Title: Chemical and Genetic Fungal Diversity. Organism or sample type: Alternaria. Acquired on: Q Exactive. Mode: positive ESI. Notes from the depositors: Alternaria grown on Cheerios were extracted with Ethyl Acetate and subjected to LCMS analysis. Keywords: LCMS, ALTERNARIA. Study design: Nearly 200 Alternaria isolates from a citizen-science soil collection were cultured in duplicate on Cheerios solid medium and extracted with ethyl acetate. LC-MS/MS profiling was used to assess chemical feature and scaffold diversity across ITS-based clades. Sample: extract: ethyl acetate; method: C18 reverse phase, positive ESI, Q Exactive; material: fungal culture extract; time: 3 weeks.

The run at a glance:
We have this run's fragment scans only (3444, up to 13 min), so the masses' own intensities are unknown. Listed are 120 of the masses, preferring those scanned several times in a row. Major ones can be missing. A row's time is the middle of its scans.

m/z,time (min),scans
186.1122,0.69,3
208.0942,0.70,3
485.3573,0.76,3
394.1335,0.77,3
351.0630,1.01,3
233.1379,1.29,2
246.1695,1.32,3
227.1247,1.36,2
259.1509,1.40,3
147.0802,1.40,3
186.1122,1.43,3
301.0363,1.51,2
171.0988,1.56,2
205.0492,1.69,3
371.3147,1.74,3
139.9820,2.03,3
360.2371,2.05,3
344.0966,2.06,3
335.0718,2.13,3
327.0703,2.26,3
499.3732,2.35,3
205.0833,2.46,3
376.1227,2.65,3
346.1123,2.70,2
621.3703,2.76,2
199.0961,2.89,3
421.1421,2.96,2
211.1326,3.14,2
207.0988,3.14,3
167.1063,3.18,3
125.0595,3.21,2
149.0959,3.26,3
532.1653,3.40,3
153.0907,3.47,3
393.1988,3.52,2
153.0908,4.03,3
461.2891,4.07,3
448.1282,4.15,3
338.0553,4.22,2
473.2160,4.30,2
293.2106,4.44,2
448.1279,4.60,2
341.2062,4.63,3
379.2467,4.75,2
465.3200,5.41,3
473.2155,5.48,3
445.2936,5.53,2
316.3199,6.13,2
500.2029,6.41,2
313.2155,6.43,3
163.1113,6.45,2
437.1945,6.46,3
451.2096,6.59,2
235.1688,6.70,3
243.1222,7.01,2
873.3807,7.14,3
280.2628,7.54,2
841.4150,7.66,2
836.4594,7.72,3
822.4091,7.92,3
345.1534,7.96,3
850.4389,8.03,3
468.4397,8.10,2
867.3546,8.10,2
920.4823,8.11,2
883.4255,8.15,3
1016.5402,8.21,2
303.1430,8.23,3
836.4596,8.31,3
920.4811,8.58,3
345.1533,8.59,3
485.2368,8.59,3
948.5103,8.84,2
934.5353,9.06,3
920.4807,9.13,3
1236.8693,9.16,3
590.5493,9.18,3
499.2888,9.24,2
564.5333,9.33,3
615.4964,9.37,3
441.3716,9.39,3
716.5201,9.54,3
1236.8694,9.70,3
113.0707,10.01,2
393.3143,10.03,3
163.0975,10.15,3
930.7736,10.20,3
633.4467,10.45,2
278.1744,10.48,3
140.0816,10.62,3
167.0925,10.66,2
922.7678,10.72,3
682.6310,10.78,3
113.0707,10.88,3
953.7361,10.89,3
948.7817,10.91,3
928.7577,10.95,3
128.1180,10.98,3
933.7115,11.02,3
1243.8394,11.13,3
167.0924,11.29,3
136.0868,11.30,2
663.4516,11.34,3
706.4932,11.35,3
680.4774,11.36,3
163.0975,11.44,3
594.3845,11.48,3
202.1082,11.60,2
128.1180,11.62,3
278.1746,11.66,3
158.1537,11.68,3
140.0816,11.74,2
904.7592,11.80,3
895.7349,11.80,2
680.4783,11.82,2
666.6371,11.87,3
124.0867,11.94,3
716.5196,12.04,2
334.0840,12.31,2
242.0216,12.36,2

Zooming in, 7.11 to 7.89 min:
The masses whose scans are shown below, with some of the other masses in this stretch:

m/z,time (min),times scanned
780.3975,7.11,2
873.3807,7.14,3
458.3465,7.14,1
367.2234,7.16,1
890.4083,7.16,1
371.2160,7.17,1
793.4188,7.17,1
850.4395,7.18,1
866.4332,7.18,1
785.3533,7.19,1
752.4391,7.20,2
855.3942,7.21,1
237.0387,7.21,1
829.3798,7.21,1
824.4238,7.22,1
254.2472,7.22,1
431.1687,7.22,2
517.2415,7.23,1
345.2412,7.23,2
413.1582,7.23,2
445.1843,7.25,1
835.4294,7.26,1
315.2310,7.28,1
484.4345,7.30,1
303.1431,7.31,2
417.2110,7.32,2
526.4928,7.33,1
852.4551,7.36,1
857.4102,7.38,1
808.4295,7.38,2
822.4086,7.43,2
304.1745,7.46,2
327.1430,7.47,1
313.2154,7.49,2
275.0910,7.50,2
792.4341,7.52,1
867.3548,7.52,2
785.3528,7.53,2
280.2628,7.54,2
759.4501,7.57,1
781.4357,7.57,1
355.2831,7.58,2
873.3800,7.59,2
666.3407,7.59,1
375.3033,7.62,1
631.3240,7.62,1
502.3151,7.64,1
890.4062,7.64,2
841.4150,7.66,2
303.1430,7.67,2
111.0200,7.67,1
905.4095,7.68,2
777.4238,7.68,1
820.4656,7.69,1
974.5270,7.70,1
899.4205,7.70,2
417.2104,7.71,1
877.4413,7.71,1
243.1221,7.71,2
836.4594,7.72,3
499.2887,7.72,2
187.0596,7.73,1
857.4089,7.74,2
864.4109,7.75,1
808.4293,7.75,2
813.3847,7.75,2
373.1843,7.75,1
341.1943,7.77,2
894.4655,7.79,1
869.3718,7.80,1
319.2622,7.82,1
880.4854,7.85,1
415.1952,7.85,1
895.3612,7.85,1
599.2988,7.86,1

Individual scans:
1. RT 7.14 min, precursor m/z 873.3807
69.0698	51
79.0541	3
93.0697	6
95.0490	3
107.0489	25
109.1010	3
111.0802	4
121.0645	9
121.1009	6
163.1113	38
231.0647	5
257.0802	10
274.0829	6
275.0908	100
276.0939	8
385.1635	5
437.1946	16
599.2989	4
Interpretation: Low-mass fragments fit 163.1113 C11H15O+, 121.1009 C9H13+, 121.0645 C8H9O+, 107.0489 C7H7O+, 93.0697 C7H9+, 69.0698 C5H9+.

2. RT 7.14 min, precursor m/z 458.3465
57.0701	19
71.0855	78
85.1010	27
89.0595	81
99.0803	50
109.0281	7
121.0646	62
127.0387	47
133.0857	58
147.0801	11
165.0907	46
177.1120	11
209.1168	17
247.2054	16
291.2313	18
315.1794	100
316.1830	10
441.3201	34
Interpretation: [M+NH4]+ of C25H44O6; a weak lead is CCCCCCC(C)(C)c1ccc(OCCOCCOCCOCCOCCO)cc1 or something close to it. Confidence 0.50.
Peak formulas, by exact mass:
- 441.3201 = C25H45O6+ (loss of NH3)
- 315.1794 = C16H27O6+ (loss of C9H21N)
- 247.2054 = C17H27O+
- 209.1168 = C12H17O3+
- 165.0907 = C10H13O2+
- 147.0801 = C10H11O+
- 127.0387 = C6H7O3+
- 121.0646 = C8H9O+
- 109.0281 = C6H5O2+
- 99.0803 = C6H11O+
- 85.1010 = C6H13+
- 71.0855 = C5H11+
- 57.0701 = C4H9+

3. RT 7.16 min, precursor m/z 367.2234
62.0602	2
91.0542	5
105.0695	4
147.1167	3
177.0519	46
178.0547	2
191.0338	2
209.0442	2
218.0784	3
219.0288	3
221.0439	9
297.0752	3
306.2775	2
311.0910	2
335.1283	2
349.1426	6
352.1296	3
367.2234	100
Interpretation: C22H32NaO3+; most likely C22H32O3 as [M+Na]+. No structure assigned. Confidence 0.72.
Structure candidates for C22H32O3 [M+Na]+, most likely first:
- 35% 7-dodecoxy-4-methylchromen-2-one, CCCCCCCCCCCCOc1ccc2c(C)cc(=O)oc2c1
- 7% Testosterone propionate, CCC(=O)OC1CCC2C3CCC4=CC(=O)CCC4(C)C3CCC12C
- 58% other
Peak formulas, by exact mass:
- 367.2234 = C22H32NaO3+ (precursor)
- 177.0519 = C8H10NaO3+ (loss of C14H22)
- 147.1167 = C11H15+
- 105.0695 = C8H9+
- 91.0542 = C7H7+

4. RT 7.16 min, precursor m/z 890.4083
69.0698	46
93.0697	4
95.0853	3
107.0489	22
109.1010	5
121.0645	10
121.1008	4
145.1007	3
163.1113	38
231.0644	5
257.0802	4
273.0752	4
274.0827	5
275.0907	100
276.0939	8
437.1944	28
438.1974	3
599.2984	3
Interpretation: Low-mass fragments fit 163.1113 C11H15O+, 121.0645 C8H9O+, 107.0489 C7H7O+, 69.0698 C5H9+.

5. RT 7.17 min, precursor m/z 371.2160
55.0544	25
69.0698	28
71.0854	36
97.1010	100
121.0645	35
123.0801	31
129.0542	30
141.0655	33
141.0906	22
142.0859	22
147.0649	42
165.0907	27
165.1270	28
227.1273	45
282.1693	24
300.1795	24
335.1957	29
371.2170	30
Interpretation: Ion formula probably C18H31N2O6+. This ion alone may not settle the call. Confidence 0.58.
Peak formulas, by exact mass:
- 371.2170 = C18H31N2O6+ (precursor)
- 335.1957 = C18H27N2O4+ (loss of 2 H2O)
- 300.1795 = C15H26NO5+ (loss of C3H5NO)
- 282.1693 = C15H24NO4+ (loss of C3H7NO2)
- 227.1273 = C12H19O4+ (loss of C6H12N2O2)
- 165.1270 = C11H17O+
- 165.0907 = C10H13O2+
- 147.0649 = C6H11O4+
- 142.0859 = C7H12NO2+
- 141.0906 = C8H13O2+
- 141.0655 = C6H9N2O2+
- 129.0542 = C6H9O3+
- 123.0801 = C8H11O+
- 121.0645 = C8H9O+
- 97.1010 = C7H13+
- 71.0854 = C5H11+
- 69.0698 = C5H9+
- 55.0544 = C4H7+

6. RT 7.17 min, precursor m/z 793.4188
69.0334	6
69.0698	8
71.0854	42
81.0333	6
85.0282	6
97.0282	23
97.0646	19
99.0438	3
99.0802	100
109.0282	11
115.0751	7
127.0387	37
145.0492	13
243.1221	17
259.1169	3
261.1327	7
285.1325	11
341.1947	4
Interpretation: Ion formula probably C38H65O17+. This ion alone may not settle the call. Confidence 0.77.
Peak formulas, by exact mass:
- 341.1947 = C18H29O6+
- 285.1325 = C14H21O6+
- 261.1327 = C12H21O6+
- 243.1221 = C12H19O5+
- 145.0492 = C6H9O4+
- 127.0387 = C6H7O3+
- 115.0751 = C6H11O2+
- 109.0282 = C6H5O2+
- 99.0802 = C6H11O+
- 97.0646 = C6H9O+
- 97.0282 = C5H5O2+
- 85.0282 = C4H5O2+
- 81.0333 = C5H5O+
- 71.0854 = C5H11+
- 69.0698 = C5H9+
- 69.0334 = C4H5O+

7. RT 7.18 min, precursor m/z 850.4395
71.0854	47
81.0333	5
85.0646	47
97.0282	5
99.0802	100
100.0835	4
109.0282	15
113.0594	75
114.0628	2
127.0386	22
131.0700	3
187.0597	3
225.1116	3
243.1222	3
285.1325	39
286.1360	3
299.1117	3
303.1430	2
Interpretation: Ion formula probably C40H68NO18+. This ion alone may not settle the call. Confidence 0.74.
Peak formulas, by exact mass:
- 285.1325 = C14H21O6+
- 127.0386 = C6H7O3+
- 113.0594 = C6H9O2+
- 109.0282 = C6H5O2+
- 99.0802 = C6H11O+
- 97.0282 = C5H5O2+
- 85.0646 = C5H9O+
- 81.0333 = C5H5O+
- 71.0854 = C5H11+

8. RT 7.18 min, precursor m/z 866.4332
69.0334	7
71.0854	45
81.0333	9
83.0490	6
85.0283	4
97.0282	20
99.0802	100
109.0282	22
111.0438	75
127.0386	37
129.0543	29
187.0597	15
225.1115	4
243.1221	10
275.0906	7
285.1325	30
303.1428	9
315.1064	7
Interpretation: Low-mass fragments fit 129.0543 C6H9O3+, 127.0386 C6H7O3+, 111.0438 C6H7O2+, 109.0282 C6H5O2+, 99.0802 C6H11O+, 97.0282 C5H5O2+, 83.0490 C5H7O+, 81.0333 C5H5O+, 71.0854 C5H11+, 69.0334 C4H5O+.

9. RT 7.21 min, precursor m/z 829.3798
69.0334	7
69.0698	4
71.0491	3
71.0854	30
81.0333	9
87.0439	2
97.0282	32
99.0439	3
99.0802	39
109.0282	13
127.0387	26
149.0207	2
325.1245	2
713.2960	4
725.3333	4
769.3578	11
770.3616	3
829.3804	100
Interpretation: Ion formula probably C38H62NaO18+. Confidence 0.63.
Peak formulas, by exact mass:
- 829.3804 = C38H62NaO18+ (precursor)
- 769.3578 = C36H58NaO16+ (loss of C2H4O2)
- 725.3333 = C34H54NaO15+ (loss of C4H8O3)
- 713.2960 = C32H50NaO16+ (loss of C6H12O2)
- 325.1245 = C14H22NaO7+
- 149.0207 = C6H6NaO3+
- 127.0387 = C6H7O3+
- 109.0282 = C6H5O2+
- 99.0802 = C6H11O+
- 99.0439 = C5H7O2+
- 97.0282 = C5H5O2+
- 87.0439 = C4H7O2+
- 81.0333 = C5H5O+
- 71.0854 = C5H11+
- 71.0491 = C4H7O+
- 69.0698 = C5H9+
- 69.0334 = C4H5O+

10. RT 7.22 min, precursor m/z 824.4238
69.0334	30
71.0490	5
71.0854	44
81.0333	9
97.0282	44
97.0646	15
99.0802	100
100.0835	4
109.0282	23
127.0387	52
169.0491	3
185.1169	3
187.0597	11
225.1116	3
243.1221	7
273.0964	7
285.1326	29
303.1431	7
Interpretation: Ion formula probably C38H66NO18+. Confidence 0.51.
Peak formulas, by exact mass:
- 303.1431 = C14H23O7+
- 285.1326 = C14H21O6+
- 273.0964 = C12H17O7+
- 243.1221 = C12H19O5+
- 187.0597 = C8H11O5+
- 127.0387 = C6H7O3+
- 109.0282 = C6H5O2+
- 99.0802 = C6H11O+
- 97.0646 = C6H9O+
- 97.0282 = C5H5O2+
- 81.0333 = C5H5O+
- 71.0854 = C5H11+
- 71.0490 = C4H7O+
- 69.0334 = C4H5O+

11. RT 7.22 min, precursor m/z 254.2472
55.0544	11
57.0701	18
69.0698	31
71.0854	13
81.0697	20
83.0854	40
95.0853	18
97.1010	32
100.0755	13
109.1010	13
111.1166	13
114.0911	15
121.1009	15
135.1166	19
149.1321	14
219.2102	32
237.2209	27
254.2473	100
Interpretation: C16H32NO+; most likely C16H31NO as [M+H]+. No structure assigned. Confidence 0.75. Likely class: Fatty Acyls.
Peak formulas, by exact mass:
- 254.2473 = C16H32NO+ (precursor)
- 237.2209 = C16H29O+ (loss of NH3)
- 219.2102 = C16H27+ (loss of H2O + NH3)
- 135.1166 = C10H15+
- 121.1009 = C9H13+
- 114.0911 = C6H12NO+ (loss of C10H20)
- 111.1166 = C8H15+ (loss of C8H17NO)
- 109.1010 = C8H13+ (loss of C8H19NO)
- 100.0755 = C5H10NO+ (loss of C11H22)
- 97.1010 = C7H13+ (loss of C9H19NO)
- 95.0853 = C7H11+ (loss of C9H21NO)
- 83.0854 = C6H11+ (loss of C10H21NO)
- 81.0697 = C6H9+ (loss of C10H23NO)
- 71.0854 = C5H11+ (loss of C11H21NO)
- 69.0698 = C5H9+ (loss of C11H23NO)
- 57.0701 = C4H9+ (loss of C12H23NO)
- 55.0544 = C4H7+ (loss of C12H25NO)

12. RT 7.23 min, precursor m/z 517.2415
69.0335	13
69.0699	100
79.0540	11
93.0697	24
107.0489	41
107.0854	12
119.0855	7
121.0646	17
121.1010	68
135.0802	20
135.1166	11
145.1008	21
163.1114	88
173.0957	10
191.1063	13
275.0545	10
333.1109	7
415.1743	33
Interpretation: C28H37O9+; most likely C28H36O9 as [M+H]+. No structure assigned. Confidence 0.78.
Peak formulas, by exact mass:
- 415.1743 = C23H27O7+ (loss of C5H10O2)
- 275.0545 = C14H11O6+
- 191.1063 = C12H15O2+
- 173.0957 = C12H13O+
- 163.1114 = C11H15O+
- 145.1008 = C11H13+
- 135.1166 = C10H15+
- 135.0802 = C9H11O+
- 121.1010 = C9H13+
- 121.0646 = C8H9O+
- 119.0855 = C9H11+
- 107.0854 = C8H11+
- 107.0489 = C7H7O+
- 93.0697 = C7H9+
- 79.0540 = C6H7+
- 69.0699 = C5H9+
- 69.0335 = C4H5O+

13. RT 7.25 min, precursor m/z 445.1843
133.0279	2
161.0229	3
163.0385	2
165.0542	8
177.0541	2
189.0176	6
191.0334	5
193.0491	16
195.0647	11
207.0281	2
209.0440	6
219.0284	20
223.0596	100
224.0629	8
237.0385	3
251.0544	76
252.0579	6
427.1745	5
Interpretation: C24H29O8+; most likely C24H28O8 as [M+H]+. No structure assigned. Confidence 0.87.
Peak formulas, by exact mass:
- 427.1745 = C24H27O7+ (loss of H2O)
- 251.0544 = C12H11O6+ (loss of C12H18O2)
- 223.0596 = C11H11O5+
- 219.0284 = C11H7O5+
- 209.0440 = C10H9O5+
- 195.0647 = C10H11O4+
- 193.0491 = C10H9O4+
- 191.0334 = C10H7O4+
- 165.0542 = C9H9O3+

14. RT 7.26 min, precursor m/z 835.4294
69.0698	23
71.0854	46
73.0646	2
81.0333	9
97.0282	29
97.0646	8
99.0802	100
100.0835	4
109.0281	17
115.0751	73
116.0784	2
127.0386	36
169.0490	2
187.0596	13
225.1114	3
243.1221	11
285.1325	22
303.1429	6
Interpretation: Ion formula probably C40H67O18+. Confidence 0.75.
Peak formulas, by exact mass:
- 303.1429 = C14H23O7+
- 285.1325 = C14H21O6+
- 243.1221 = C12H19O5+
- 187.0596 = C8H11O5+
- 127.0386 = C6H7O3+
- 115.0751 = C6H11O2+
- 109.0281 = C6H5O2+
- 99.0802 = C6H11O+
- 97.0646 = C6H9O+
- 97.0282 = C5H5O2+
- 81.0333 = C5H5O+
- 71.0854 = C5H11+
- 69.0698 = C5H9+

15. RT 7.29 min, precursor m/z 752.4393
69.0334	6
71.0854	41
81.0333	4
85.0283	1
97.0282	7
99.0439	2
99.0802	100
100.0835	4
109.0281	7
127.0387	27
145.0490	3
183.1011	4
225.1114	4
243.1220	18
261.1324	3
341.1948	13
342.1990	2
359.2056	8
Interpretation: Ion formula probably C36H66NO15+. Confidence 0.61.
Peak formulas, by exact mass:
- 359.2056 = C18H31O7+
- 341.1948 = C18H29O6+
- 243.1220 = C12H19O5+
- 127.0387 = C6H7O3+
- 109.0281 = C6H5O2+
- 99.0802 = C6H11O+
- 97.0282 = C5H5O2+
- 71.0854 = C5H11+
- 69.0334 = C4H5O+

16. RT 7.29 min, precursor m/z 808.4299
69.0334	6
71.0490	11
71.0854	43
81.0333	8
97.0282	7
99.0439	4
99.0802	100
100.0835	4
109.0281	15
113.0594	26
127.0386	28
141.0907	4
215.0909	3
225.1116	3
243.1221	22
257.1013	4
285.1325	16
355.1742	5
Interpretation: C38H66NO17+; most likely C38H62O17 as [M+NH4]+. No structure assigned. Confidence 0.76.
Peak formulas, by exact mass:
- 355.1742 = C18H27O7+
- 285.1325 = C14H21O6+
- 243.1221 = C12H19O5+
- 141.0907 = C8H13O2+
- 127.0386 = C6H7O3+
- 113.0594 = C6H9O2+
- 109.0281 = C6H5O2+
- 99.0802 = C6H11O+
- 97.0282 = C5H5O2+
- 81.0333 = C5H5O+
- 71.0854 = C5H11+
- 71.0490 = C4H7O+
- 69.0334 = C4H5O+

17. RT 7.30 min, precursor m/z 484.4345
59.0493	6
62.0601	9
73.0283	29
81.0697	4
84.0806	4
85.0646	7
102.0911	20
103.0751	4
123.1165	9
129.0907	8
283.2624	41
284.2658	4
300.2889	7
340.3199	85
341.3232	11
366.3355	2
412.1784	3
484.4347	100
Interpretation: Ion formula probably C29H58NO4+. Confidence 0.88.
Peak formulas, by exact mass:
- 484.4347 = C29H58NO4+ (precursor)
- 340.3199 = C21H42NO2+ (loss of C8H16O2)
- 300.2889 = C18H38NO2+ (loss of C11H20O2)
- 283.2624 = C18H35O2+
- 129.0907 = C7H13O2+
- 123.1165 = C9H15+
- 103.0751 = C5H11O2+
- 102.0911 = C5H12NO+
- 85.0646 = C5H9O+
- 84.0806 = C5H10N+
- 81.0697 = C6H9+
- 73.0283 = C3H5O2+
- 62.0601 = C2H8NO+
- 59.0493 = C3H7O+

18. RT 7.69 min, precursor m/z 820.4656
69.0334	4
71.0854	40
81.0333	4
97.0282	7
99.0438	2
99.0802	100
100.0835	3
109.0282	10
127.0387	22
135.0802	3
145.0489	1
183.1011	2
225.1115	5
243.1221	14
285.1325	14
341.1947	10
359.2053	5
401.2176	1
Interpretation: Low-mass fragments fit 127.0387 C6H7O3+, 109.0282 C6H5O2+, 99.0802 C6H11O+, 97.0282 C5H5O2+, 71.0854 C5H11+.

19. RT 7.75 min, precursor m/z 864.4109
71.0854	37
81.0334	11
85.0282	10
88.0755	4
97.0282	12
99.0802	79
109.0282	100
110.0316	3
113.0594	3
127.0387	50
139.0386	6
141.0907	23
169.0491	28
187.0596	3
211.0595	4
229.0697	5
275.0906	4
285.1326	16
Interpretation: Low-mass fragments fit 141.0907 C8H13O2+, 139.0386 C7H7O3+, 127.0387 C6H7O3+, 109.0282 C6H5O2+, 99.0802 C6H11O+, 97.0282 C5H5O2+, 85.0282 C4H5O2+, 81.0334 C5H5O+, 71.0854 C5H11+.

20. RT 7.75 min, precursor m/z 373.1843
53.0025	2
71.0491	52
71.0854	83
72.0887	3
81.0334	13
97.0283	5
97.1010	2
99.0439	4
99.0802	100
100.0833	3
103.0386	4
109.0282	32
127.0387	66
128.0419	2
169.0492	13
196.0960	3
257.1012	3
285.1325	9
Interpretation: Ion formula probably C18H29O8+. Confidence 0.59.
Peak formulas, by exact mass:
- 285.1325 = C14H21O6+ (loss of C4H8O2)
- 169.0492 = C8H9O4+
- 127.0387 = C6H7O3+
- 109.0282 = C6H5O2+
- 99.0802 = C6H11O+
- 97.0283 = C5H5O2+
- 81.0334 = C5H5O+
- 71.0854 = C5H11+
- 71.0491 = C4H7O+

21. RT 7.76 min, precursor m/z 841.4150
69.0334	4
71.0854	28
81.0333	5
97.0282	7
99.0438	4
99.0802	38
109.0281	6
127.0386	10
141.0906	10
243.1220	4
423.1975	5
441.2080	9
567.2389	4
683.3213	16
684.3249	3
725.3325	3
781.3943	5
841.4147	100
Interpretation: Ion formula probably C40H66NaO17+. Confidence 0.64.
Peak formulas, by exact mass:
- 841.4147 = C40H66NaO17+ (precursor)
- 781.3943 = C38H62NaO15+ (loss of C2H4O2)
- 725.3325 = C34H54NaO15+ (loss of C6H12O2)
- 683.3213 = C32H52NaO14+ (loss of C8H14O3)
- 567.2389 = C26H40NaO12+
- 441.2080 = C20H34NaO9+
- 423.1975 = C20H32NaO8+
- 243.1220 = C12H19O5+
- 141.0906 = C8H13O2+
- 127.0386 = C6H7O3+
- 109.0281 = C6H5O2+
- 99.0802 = C6H11O+
- 99.0438 = C5H7O2+
- 97.0282 = C5H5O2+
- 81.0333 = C5H5O+
- 71.0854 = C5H11+
- 69.0334 = C4H5O+

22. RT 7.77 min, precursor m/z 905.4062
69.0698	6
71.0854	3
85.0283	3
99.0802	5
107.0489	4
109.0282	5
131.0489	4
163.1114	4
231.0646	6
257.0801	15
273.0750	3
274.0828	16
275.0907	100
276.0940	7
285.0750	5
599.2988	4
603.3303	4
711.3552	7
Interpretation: Low-mass fragments fit 99.0802 C6H11O+, 69.0698 C5H9+.

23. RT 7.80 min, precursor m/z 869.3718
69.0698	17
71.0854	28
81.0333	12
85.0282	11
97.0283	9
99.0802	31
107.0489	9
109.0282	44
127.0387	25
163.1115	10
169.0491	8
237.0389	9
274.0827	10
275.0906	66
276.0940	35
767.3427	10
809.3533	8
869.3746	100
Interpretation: Ion formula probably C40H62NaO19+. This scan alone may not settle the call. Confidence 0.74.
Peak formulas, by exact mass:
- 869.3746 = C40H62NaO19+ (precursor)
- 809.3533 = C38H58NaO17+ (loss of C2H4O2)
- 767.3427 = C36H56NaO16+ (loss of C4H6O3)
- 275.0906 = C15H15O5+
- 274.0827 = C15H14O5+•
- 237.0389 = C11H9O6+
- 169.0491 = C8H9O4+
- 163.1115 = C11H15O+
- 127.0387 = C6H7O3+
- 109.0282 = C6H5O2+
- 107.0489 = C7H7O+
- 99.0802 = C6H11O+
- 97.0283 = C5H5O2+
- 85.0282 = C4H5O2+
- 81.0333 = C5H5O+
- 71.0854 = C5H11+
- 69.0698 = C5H9+

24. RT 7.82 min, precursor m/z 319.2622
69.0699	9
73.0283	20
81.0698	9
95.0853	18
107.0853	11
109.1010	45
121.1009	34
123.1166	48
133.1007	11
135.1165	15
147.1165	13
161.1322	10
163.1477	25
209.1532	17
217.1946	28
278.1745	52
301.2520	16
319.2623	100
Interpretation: Ion formula C21H35O2+; adduct and structure open. Confidence 1.00.
Peak formulas, by exact mass:
- 319.2623 = C21H35O2+ (precursor)
- 301.2520 = C21H33O+ (loss of H2O)
- 217.1946 = C16H25+ (loss of C5H10O2)
- 209.1532 = C13H21O2+ (loss of C8H14)
- 163.1477 = C12H19+ (loss of C9H16O2)
- 161.1322 = C12H17+ (loss of C9H18O2)
- 147.1165 = C11H15+ (loss of C10H20O2)
- 135.1165 = C10H15+ (loss of C11H20O2)
- 133.1007 = C10H13+ (loss of C11H22O2)
- 123.1166 = C9H15+ (loss of C12H20O2)
- 121.1009 = C9H13+ (loss of C12H22O2)
- 109.1010 = C8H13+
- 107.0853 = C8H11+
- 95.0853 = C7H11+
- 81.0698 = C6H9+
- 73.0283 = C3H5O2+
- 69.0699 = C5H9+

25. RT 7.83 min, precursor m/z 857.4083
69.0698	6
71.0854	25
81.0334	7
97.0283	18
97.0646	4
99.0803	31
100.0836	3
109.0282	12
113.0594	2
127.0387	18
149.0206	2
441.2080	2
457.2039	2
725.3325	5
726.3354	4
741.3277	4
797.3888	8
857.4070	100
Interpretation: Precursor loses C2H4O2 to 797.3888. Low-mass fragments fit 127.0387 C6H7O3+, 113.0594 C6H9O2+, 109.0282 C6H5O2+, 99.0803 C6H11O+, 97.0646 C6H9O+, 97.0283 C5H5O2+, 81.0334 C5H5O+, 71.0854 C5H11+, 69.0698 C5H9+.

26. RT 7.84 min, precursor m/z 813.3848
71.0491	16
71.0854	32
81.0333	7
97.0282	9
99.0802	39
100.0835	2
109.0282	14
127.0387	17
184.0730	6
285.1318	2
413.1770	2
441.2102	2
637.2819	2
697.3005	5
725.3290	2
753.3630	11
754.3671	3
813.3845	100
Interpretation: C38H62NaO17+; most likely C38H62O17 as [M+Na]+. No structure assigned. Confidence 0.78.
Peak formulas, by exact mass:
- 813.3845 = C38H62NaO17+ (precursor)
- 753.3630 = C36H58NaO15+ (loss of C2H4O2)
- 697.3005 = C32H50NaO15+ (loss of C6H12O2)
- 637.2819 = C30H46NaO13+ (loss of C8H16O4)
- 413.1770 = C18H30NaO9+
- 285.1318 = C14H21O6+
- 127.0387 = C6H7O3+
- 109.0282 = C6H5O2+
- 99.0802 = C6H11O+
- 97.0282 = C5H5O2+
- 81.0333 = C5H5O+
- 71.0854 = C5H11+
- 71.0491 = C4H7O+

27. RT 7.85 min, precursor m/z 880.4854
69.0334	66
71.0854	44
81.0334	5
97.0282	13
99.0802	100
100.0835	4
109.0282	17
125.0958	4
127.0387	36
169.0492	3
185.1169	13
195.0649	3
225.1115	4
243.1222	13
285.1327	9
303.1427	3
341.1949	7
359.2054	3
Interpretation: Low-mass fragments fit 127.0387 C6H7O3+, 109.0282 C6H5O2+, 99.0802 C6H11O+, 97.0282 C5H5O2+, 81.0334 C5H5O+, 71.0854 C5H11+, 69.0334 C4H5O+.

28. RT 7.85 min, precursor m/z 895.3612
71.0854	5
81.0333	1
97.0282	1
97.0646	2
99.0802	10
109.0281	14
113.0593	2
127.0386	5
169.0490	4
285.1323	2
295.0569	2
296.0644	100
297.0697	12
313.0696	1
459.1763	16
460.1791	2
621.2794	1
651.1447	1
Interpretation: Low-mass fragments fit 109.0281 C6H5O2+, 99.0802 C6H11O+.

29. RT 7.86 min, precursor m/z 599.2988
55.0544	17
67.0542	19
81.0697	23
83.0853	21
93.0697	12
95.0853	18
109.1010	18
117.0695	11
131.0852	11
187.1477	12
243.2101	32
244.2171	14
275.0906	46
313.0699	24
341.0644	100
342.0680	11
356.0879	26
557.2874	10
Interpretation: Precursor loses C2H2O to 557.2874. Formula candidates: C37H43O7+ 0.63. If right, neutral C37H42O7, [M+H]+. Assuming C37H43O7+: fragment formulas: 557.2874 C35H41O6+, 341.0644 C18H13O7+, 313.0699 C17H13O6+, 275.0906 C15H15O5+, 243.2101 C18H27+, 187.1477 C14H19+, 131.0852 C10H11+, 117.0695 C9H9+, 109.1010 C8H13+, 95.0853 C7H11+, 93.0697 C7H9+, 83.0853 C6H11+, 81.0697 C6H9+, 67.0542 C5H7+, 55.0544 C4H7+.

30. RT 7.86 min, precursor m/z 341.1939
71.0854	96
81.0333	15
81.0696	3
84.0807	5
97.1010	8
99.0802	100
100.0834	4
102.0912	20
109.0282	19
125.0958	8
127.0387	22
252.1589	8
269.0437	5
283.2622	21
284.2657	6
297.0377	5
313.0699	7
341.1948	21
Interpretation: Low-mass fragments fit 127.0387 C6H7O3+, 125.0958 C8H13O+, 109.0282 C6H5O2+, 102.0912 C5H12NO+, 99.0802 C6H11O+, 97.1010 C7H13+, 81.0333 C5H5O+, 71.0854 C5H11+.

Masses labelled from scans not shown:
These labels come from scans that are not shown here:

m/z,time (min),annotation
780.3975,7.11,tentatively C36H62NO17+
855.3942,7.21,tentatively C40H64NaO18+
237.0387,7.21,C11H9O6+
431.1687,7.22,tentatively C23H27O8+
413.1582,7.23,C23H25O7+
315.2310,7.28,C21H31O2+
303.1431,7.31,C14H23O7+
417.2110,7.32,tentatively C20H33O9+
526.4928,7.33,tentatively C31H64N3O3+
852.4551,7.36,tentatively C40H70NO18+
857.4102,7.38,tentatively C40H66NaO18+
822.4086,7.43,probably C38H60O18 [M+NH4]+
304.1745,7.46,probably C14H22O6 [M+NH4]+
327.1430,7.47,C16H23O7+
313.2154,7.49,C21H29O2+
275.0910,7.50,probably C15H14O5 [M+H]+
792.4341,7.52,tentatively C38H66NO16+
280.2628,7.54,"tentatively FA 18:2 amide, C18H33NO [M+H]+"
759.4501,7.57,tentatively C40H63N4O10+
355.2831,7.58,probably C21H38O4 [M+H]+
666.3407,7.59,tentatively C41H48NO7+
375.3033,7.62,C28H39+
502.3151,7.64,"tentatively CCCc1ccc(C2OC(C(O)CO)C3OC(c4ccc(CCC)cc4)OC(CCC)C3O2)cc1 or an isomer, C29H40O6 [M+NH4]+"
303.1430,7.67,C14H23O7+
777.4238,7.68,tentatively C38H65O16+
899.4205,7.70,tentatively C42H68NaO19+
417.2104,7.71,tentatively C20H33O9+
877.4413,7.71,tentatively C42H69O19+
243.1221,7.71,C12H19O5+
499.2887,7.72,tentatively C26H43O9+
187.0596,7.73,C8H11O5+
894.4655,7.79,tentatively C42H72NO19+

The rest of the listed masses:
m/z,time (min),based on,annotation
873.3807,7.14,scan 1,unassigned
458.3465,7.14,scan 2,"tentatively CCCCCCC(C)(C)c1ccc(OCCOCCOCCOCCOCCO)cc1 or an isomer, C25H44O6 [M+NH4]+, usually a lab contaminant"
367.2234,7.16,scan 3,probably C22H32O3 [M+Na]+
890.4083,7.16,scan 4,unassigned
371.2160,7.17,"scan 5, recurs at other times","tentatively C18H31N2O6+ (perhaps background, or a peak's tail)"
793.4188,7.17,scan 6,tentatively C38H65O17+
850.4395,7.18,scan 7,tentatively C40H68NO18+
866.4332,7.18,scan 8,unassigned
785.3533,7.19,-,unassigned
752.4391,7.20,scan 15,tentatively C36H66NO15+
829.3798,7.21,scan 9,tentatively C38H62NaO18+
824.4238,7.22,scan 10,tentatively C38H66NO18+
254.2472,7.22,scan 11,probably C16H31NO [M+H]+
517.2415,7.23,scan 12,probably C28H36O9 [M+H]+
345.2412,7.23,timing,probably [M+H]+ of the molecule that gives 367.2234 (C22H32O3)
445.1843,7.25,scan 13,probably C24H28O8 [M+H]+
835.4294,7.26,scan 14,tentatively C40H67O18+
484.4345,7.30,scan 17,tentatively C29H58NO4+
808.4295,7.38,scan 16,probably C38H62O17 [M+NH4]+
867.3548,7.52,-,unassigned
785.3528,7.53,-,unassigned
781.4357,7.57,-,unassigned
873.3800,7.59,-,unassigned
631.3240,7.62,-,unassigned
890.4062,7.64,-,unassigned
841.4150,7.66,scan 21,tentatively C40H66NaO17+
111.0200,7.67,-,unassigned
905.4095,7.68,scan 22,unassigned
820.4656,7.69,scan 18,unassigned
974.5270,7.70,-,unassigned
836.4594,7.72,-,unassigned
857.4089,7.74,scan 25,unassigned
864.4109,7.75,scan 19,unassigned
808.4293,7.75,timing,probably [M+NH4]+ of the molecule that gives 813.3847 (C38H62O17)
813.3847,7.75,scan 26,probably C38H62O17 [M+Na]+
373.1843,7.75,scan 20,tentatively C18H29O8+
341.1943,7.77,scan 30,unassigned
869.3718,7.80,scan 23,tentatively C40H62NaO19+
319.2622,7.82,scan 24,C21H35O2+
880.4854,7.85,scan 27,unassigned
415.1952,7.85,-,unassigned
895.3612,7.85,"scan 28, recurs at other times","unassigned (perhaps background, or a peak's tail)"
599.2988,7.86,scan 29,unassigned

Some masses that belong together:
- At 7.16 min, 2 masses probably come from one molecule, C22H32O3: 367.2234 [M+Na]+ and 345.2412 [M+H]+.
- At 7.75 min, 2 masses probably come from one molecule, C38H62O17: 813.3847 [M+Na]+ and 808.4293 [M+NH4]+.